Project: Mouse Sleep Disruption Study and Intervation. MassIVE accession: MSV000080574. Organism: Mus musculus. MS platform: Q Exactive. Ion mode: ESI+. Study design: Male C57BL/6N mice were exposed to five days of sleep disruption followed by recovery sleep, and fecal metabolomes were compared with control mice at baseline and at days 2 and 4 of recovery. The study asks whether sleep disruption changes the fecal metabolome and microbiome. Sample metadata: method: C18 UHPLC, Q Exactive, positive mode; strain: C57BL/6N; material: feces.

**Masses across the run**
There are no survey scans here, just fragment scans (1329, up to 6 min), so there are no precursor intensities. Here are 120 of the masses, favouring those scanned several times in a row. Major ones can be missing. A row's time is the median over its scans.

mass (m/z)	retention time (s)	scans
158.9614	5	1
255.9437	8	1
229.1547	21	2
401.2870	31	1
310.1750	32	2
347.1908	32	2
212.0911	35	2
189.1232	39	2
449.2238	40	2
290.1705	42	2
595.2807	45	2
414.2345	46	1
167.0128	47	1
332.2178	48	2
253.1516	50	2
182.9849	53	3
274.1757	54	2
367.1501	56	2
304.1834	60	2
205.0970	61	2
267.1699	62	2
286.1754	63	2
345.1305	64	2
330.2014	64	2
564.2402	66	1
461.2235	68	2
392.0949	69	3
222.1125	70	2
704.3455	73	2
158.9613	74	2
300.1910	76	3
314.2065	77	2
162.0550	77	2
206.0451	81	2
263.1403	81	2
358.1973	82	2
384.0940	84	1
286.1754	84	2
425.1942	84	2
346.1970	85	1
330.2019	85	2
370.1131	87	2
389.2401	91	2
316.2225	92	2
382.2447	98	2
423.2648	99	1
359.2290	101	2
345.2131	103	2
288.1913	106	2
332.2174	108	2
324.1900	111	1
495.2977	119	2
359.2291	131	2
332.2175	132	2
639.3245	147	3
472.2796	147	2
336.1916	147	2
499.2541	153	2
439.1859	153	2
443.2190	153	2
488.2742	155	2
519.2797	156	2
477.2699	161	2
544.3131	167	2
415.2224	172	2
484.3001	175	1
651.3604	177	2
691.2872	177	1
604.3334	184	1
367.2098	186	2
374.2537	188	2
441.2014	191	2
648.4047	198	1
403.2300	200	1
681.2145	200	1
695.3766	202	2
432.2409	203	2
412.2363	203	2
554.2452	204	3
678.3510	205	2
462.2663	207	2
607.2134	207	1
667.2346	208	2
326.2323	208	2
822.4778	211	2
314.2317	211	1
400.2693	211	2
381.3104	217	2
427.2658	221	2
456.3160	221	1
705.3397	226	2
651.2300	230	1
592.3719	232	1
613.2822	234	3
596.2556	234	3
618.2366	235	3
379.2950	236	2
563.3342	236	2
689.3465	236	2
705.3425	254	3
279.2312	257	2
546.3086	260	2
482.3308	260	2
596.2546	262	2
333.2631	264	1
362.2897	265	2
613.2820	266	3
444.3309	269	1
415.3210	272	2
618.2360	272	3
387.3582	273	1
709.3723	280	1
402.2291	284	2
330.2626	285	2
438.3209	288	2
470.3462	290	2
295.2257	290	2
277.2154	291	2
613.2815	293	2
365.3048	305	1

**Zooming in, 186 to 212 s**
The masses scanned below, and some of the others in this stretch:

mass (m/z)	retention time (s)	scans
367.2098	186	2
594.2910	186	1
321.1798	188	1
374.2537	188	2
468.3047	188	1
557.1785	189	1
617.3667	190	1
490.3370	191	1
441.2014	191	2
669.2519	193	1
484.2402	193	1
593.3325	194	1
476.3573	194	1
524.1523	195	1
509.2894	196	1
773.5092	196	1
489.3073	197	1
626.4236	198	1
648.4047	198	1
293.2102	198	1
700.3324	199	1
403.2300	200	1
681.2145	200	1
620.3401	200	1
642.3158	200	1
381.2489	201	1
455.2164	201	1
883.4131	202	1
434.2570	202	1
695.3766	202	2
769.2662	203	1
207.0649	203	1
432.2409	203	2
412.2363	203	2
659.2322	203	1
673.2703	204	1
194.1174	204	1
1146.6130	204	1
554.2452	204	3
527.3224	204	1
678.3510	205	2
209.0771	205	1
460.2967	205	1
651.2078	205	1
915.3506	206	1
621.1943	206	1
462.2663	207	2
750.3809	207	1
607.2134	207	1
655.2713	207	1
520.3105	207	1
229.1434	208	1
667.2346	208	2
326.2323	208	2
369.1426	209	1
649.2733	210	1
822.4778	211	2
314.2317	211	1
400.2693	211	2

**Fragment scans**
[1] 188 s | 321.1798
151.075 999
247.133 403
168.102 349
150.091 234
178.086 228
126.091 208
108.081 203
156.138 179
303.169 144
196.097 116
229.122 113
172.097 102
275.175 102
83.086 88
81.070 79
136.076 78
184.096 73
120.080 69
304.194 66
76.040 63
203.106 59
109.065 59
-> Neutral losses: H2O to 303.169, CH2O2 to 275.175. C17H25N2O4+; most likely C17H24N2O4 as [M+H]+. No structure assigned. This scan alone may not settle the call. Estimated probability 0.85.

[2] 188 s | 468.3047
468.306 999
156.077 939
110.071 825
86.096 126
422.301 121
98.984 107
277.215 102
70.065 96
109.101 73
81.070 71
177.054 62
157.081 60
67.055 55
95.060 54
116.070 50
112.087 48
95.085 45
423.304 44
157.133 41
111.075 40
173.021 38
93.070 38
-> Neutral losses: CH2O2 to 422.301. Assigned ions: 156.077 C6H10N3O2+, 110.071 C5H8N3+. C24H42N3O6+; most likely C24H41N3O6 as [M+H]+. No structure assigned. Estimated probability 0.89. Likely class: Carboxylic acids and derivatives.

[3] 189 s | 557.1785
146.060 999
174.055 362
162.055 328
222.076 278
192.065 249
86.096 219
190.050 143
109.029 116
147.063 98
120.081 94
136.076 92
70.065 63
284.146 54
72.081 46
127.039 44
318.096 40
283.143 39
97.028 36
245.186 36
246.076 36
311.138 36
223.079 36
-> By mass alone: 120.081 C8H10N+, 86.096 C5H12N+, 70.065 C4H8N+.

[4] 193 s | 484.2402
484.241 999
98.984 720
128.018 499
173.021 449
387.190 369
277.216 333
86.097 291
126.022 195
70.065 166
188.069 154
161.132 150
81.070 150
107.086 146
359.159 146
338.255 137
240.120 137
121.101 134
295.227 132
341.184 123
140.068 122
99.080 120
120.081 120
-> By mass alone: 161.132 C12H17+, 107.086 C8H11+, 86.097 C5H12N+, 81.070 C6H9+, 70.065 C4H8N+.

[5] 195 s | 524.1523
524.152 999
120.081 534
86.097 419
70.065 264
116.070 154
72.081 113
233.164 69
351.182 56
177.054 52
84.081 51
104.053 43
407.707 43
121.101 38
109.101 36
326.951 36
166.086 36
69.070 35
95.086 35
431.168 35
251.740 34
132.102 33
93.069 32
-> By mass alone: 120.081 C8H10N+, 116.070 C5H10NO2+, 86.097 C5H12N+, 72.081 C4H10N+, 70.065 C4H8N+.

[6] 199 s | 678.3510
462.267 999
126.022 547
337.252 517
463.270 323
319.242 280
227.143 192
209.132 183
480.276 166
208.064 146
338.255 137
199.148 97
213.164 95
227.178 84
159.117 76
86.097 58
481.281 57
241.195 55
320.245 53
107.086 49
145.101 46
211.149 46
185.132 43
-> Tentatively CC(CCC(=O)NCCS(=O)(=O)O)C1CCC2C3C(O)CC4CC(OC5OC(CO)C(O)C(O)C5O)CCC4(C)C3CC(O)C12C or a related isomer (C32H55NO12S, [M+H]+). Estimated probability 0.52. Likely class: Steroids and steroid derivatives.
Possible structures for C32H55NO12S [M+H]+ (probability):
CC(CCC(=O)NCCS(=O)(=O)O)C1CCC2C3C(O)CC4CC(OC5OC(CO)C(O)C(O)C5O)CCC4(C)C3CC(O)C12C (43%)
something else (57%)

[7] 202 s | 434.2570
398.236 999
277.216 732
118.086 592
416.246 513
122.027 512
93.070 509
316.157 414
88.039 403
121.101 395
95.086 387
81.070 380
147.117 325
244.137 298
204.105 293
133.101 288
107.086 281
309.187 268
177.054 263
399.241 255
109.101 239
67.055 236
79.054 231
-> Neutral losses: H2O to 416.246, 2 H2O to 398.236. Best ion formula, uncertain: C21H40NO6S+. Estimated probability 0.79.

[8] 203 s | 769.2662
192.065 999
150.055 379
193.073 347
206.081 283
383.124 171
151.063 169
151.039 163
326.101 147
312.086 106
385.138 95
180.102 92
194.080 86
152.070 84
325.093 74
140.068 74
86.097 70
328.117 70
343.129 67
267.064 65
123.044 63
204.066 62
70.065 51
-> By mass alone: 86.097 C5H12N+, 70.065 C4H8N+.

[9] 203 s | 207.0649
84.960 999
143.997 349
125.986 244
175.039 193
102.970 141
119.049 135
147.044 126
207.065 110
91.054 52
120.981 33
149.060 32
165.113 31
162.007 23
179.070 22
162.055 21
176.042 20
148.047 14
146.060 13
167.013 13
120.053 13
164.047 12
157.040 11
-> Probably not a sample metabolite as such: calcium adduct ion, CaC5H15N2O4+. Estimated probability 0.87.

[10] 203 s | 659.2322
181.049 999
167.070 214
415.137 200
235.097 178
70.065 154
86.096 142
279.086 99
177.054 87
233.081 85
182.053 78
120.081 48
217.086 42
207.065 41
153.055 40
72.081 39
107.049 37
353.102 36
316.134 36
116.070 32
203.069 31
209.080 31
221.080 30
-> By mass alone: 86.096 C5H12N+, 70.065 C4H8N+.

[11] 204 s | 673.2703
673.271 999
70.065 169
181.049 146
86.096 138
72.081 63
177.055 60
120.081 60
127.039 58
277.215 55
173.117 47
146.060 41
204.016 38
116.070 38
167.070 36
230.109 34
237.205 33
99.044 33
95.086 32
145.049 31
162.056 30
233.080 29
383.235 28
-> Best ion formula, uncertain: C35H42N2NaO10+. Another ion of the same compound would help confirm this. Estimated probability 0.68.

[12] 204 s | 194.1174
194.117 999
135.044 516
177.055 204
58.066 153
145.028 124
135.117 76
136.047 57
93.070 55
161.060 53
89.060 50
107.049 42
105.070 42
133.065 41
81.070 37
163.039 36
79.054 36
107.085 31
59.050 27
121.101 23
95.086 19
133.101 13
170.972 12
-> Neutral losses: C3H9N to 135.044. Peaks explained: 135.117 C10H15+, 135.044 C8H7O2+, 107.049 C7H7O+, 105.070 C8H9+, 93.070 C7H9+, 58.066 C3H8N+. Best ion formula, uncertain: C11H16NO2+. Estimated probability 0.79.
Possible structures for C11H16NO2 [M]+ (probability):
(4-carboxyphenyl)methyl-trimethylazanium, C[N+](C)(C)Cc1ccc(C(=O)O)cc1 (16%)
something else (84%)

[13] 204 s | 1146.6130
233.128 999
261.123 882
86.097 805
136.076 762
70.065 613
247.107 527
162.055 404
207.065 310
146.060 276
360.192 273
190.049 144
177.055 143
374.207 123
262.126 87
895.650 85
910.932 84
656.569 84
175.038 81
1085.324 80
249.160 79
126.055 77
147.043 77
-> By mass alone: 86.097 C5H12N+, 70.065 C4H8N+.

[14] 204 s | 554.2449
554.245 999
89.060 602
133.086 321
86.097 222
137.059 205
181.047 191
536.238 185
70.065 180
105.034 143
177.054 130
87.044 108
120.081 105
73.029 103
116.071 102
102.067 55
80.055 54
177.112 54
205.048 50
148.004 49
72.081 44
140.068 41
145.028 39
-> By mass alone: 120.081 C8H10N+, 89.060 C4H9O2+, 87.044 C4H7O2+, 86.097 C5H12N+, 70.065 C4H8N+.

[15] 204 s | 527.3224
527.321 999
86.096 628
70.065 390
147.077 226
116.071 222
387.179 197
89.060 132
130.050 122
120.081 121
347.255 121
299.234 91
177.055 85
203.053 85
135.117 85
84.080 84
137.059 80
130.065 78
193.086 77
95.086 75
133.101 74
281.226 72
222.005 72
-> Best ion formula, uncertain: C27H44N4NaO5+. Another ion of the same compound would help confirm this. Estimated probability 0.60.

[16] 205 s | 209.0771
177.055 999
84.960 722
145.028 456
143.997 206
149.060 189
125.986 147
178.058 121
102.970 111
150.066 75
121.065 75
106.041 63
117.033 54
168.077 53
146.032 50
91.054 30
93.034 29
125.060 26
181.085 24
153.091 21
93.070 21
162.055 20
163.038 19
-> Ion formula C6H13N2O6+; adduct and structure open. May be an in-source fragment. Some main peaks are unassigned, so the spectrum may be mixed.

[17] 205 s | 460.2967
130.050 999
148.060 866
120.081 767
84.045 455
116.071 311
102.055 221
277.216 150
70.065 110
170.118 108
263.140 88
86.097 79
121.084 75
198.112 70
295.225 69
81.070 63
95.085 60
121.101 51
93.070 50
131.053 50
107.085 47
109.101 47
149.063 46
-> By mass alone: 130.050 C5H8NO3+, 120.081 C8H10N+, 116.071 C5H10NO2+, 102.055 C4H8NO2+, 84.045 C4H6NO+.

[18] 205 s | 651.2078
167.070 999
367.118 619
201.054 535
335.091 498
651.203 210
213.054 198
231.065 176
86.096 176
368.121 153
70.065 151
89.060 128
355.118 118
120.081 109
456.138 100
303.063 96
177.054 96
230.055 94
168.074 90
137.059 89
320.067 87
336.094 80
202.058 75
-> By mass alone: 120.081 C8H10N+, 89.060 C4H9O2+, 86.096 C5H12N+, 70.065 C4H8N+.

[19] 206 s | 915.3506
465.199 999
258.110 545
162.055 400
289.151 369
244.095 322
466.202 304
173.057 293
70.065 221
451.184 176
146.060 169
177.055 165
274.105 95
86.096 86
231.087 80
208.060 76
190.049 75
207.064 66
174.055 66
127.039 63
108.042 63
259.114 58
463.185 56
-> By mass alone: 86.096 C5H12N+, 70.065 C4H8N+.

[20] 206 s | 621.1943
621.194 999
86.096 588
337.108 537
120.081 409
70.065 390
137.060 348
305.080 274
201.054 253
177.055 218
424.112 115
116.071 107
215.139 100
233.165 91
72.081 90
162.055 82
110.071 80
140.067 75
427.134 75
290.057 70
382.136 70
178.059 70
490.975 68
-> By mass alone: 120.081 C8H10N+, 116.071 C5H10NO2+, 86.096 C5H12N+, 72.081 C4H10N+, 70.065 C4H8N+.

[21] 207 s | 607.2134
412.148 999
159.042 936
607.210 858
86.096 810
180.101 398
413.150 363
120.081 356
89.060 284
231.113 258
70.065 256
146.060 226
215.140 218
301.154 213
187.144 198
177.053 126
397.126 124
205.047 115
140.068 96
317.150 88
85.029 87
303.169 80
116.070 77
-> By mass alone: 120.081 C8H10N+, 89.060 C4H9O2+, 86.096 C5H12N+, 85.029 C4H5O2+, 70.065 C4H8N+.

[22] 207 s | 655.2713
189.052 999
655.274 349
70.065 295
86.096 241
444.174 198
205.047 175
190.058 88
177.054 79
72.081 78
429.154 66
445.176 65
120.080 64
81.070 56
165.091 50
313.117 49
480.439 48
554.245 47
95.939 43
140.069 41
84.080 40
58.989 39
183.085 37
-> By mass alone: 120.080 C8H10N+, 86.096 C5H12N+, 81.070 C6H9+, 72.081 C4H10N+, 70.065 C4H8N+.

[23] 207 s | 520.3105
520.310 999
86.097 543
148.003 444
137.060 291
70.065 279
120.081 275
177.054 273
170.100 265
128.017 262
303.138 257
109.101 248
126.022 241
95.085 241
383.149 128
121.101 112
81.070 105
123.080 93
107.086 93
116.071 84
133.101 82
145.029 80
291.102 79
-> By mass alone: 120.081 C8H10N+, 109.101 C8H13+, 95.085 C7H11+, 86.097 C5H12N+, 70.065 C4H8N+. Tentative formulas, best first: C29H46NO5S+, score 0.18.

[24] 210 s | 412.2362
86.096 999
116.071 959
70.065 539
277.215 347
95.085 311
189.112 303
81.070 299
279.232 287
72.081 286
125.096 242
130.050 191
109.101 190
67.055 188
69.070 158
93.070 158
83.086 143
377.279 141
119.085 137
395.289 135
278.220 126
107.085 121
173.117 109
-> Best ion formula, uncertain: C18H38NO7S+. This scan alone may not settle the call. Estimated probability 0.86.

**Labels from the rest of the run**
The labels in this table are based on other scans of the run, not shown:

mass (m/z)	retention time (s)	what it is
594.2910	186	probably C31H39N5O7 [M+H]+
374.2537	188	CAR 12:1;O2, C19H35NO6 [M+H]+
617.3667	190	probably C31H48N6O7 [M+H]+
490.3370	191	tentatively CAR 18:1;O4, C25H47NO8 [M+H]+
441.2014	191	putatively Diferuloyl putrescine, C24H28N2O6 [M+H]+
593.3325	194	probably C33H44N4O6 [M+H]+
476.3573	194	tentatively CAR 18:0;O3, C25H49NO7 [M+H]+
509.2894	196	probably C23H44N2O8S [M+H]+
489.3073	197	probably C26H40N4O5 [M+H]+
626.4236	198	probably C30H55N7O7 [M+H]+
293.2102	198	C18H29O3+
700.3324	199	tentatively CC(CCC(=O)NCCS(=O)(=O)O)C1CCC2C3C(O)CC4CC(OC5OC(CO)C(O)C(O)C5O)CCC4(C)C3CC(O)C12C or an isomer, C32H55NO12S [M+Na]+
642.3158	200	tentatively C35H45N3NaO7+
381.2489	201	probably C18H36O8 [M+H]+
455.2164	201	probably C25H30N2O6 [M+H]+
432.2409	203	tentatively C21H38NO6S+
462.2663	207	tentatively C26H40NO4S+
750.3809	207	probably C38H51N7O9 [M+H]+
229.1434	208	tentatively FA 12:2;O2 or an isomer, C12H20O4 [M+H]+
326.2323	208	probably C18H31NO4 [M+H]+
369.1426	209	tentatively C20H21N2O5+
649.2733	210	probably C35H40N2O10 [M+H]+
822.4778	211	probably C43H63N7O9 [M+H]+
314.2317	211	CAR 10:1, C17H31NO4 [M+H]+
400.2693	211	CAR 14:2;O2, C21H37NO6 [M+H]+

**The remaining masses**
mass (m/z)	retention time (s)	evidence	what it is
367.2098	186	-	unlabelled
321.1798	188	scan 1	probably C17H24N2O4 [M+H]+
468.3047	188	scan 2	probably C24H41N3O6 [M+H]+
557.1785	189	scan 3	unlabelled
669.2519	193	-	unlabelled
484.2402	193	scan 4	unlabelled
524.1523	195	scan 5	unlabelled
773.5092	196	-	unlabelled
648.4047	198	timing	probably [M+Na]+ of the molecule that gives 626.4236 (C30H55N7O7)
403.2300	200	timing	probably [M+Na]+ of the molecule that gives 381.2489 (C18H36O8)
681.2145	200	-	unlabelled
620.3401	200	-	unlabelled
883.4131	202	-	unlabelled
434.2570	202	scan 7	tentatively C21H40NO6S+
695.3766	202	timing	probably [M+NH4]+ of the molecule that gives 678.3510 (C32H55NO12S)
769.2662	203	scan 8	unlabelled
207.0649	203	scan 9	probably a calcium adduct ion
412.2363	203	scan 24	tentatively C18H38NO7S+
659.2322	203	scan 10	unlabelled
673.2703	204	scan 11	tentatively C35H42N2NaO10+
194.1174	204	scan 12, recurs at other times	tentatively C11H16NO2+ (perhaps background, or a peak's tail)
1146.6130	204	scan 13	unlabelled
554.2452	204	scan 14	unlabelled
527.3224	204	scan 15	tentatively C27H44N4NaO5+
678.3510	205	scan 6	tentatively CC(CCC(=O)NCCS(=O)(=O)O)C1CCC2C3C(O)CC4CC(OC5OC(CO)C(O)C(O)C5O)CCC4(C)C3CC(O)C12C or an isomer, C32H55NO12S [M+H]+
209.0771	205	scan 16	probably C6H13N2O6+ (the spectrum may be mixed)
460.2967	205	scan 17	unlabelled
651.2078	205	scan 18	unlabelled
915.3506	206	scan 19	unlabelled
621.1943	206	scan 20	unlabelled
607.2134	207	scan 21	unlabelled
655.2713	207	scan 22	unlabelled
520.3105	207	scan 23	unlabelled
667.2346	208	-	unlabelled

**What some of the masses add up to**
- At 198 s, 2 masses probably come from one molecule, C30H55N7O7: 626.4236 [M+H]+ and 648.4047 [M+Na]+.
- At 201 s, 2 masses probably come from one molecule, C18H36O8: 381.2489 [M+H]+ and 403.2300 [M+Na]+.
- At 205 s, 2 masses probably come from one molecule, tentatively CC(CCC(=O)NCCS(=O)(=O)O)C1CCC2C3C(O)CC4CC(OC5OC(CO)C(O)C(O)C5O)CCC4(C)C3CC(O)C12C or an isomer (C32H55NO12S): 678.3510 [M+H]+ and 695.3766 [M+NH4]+.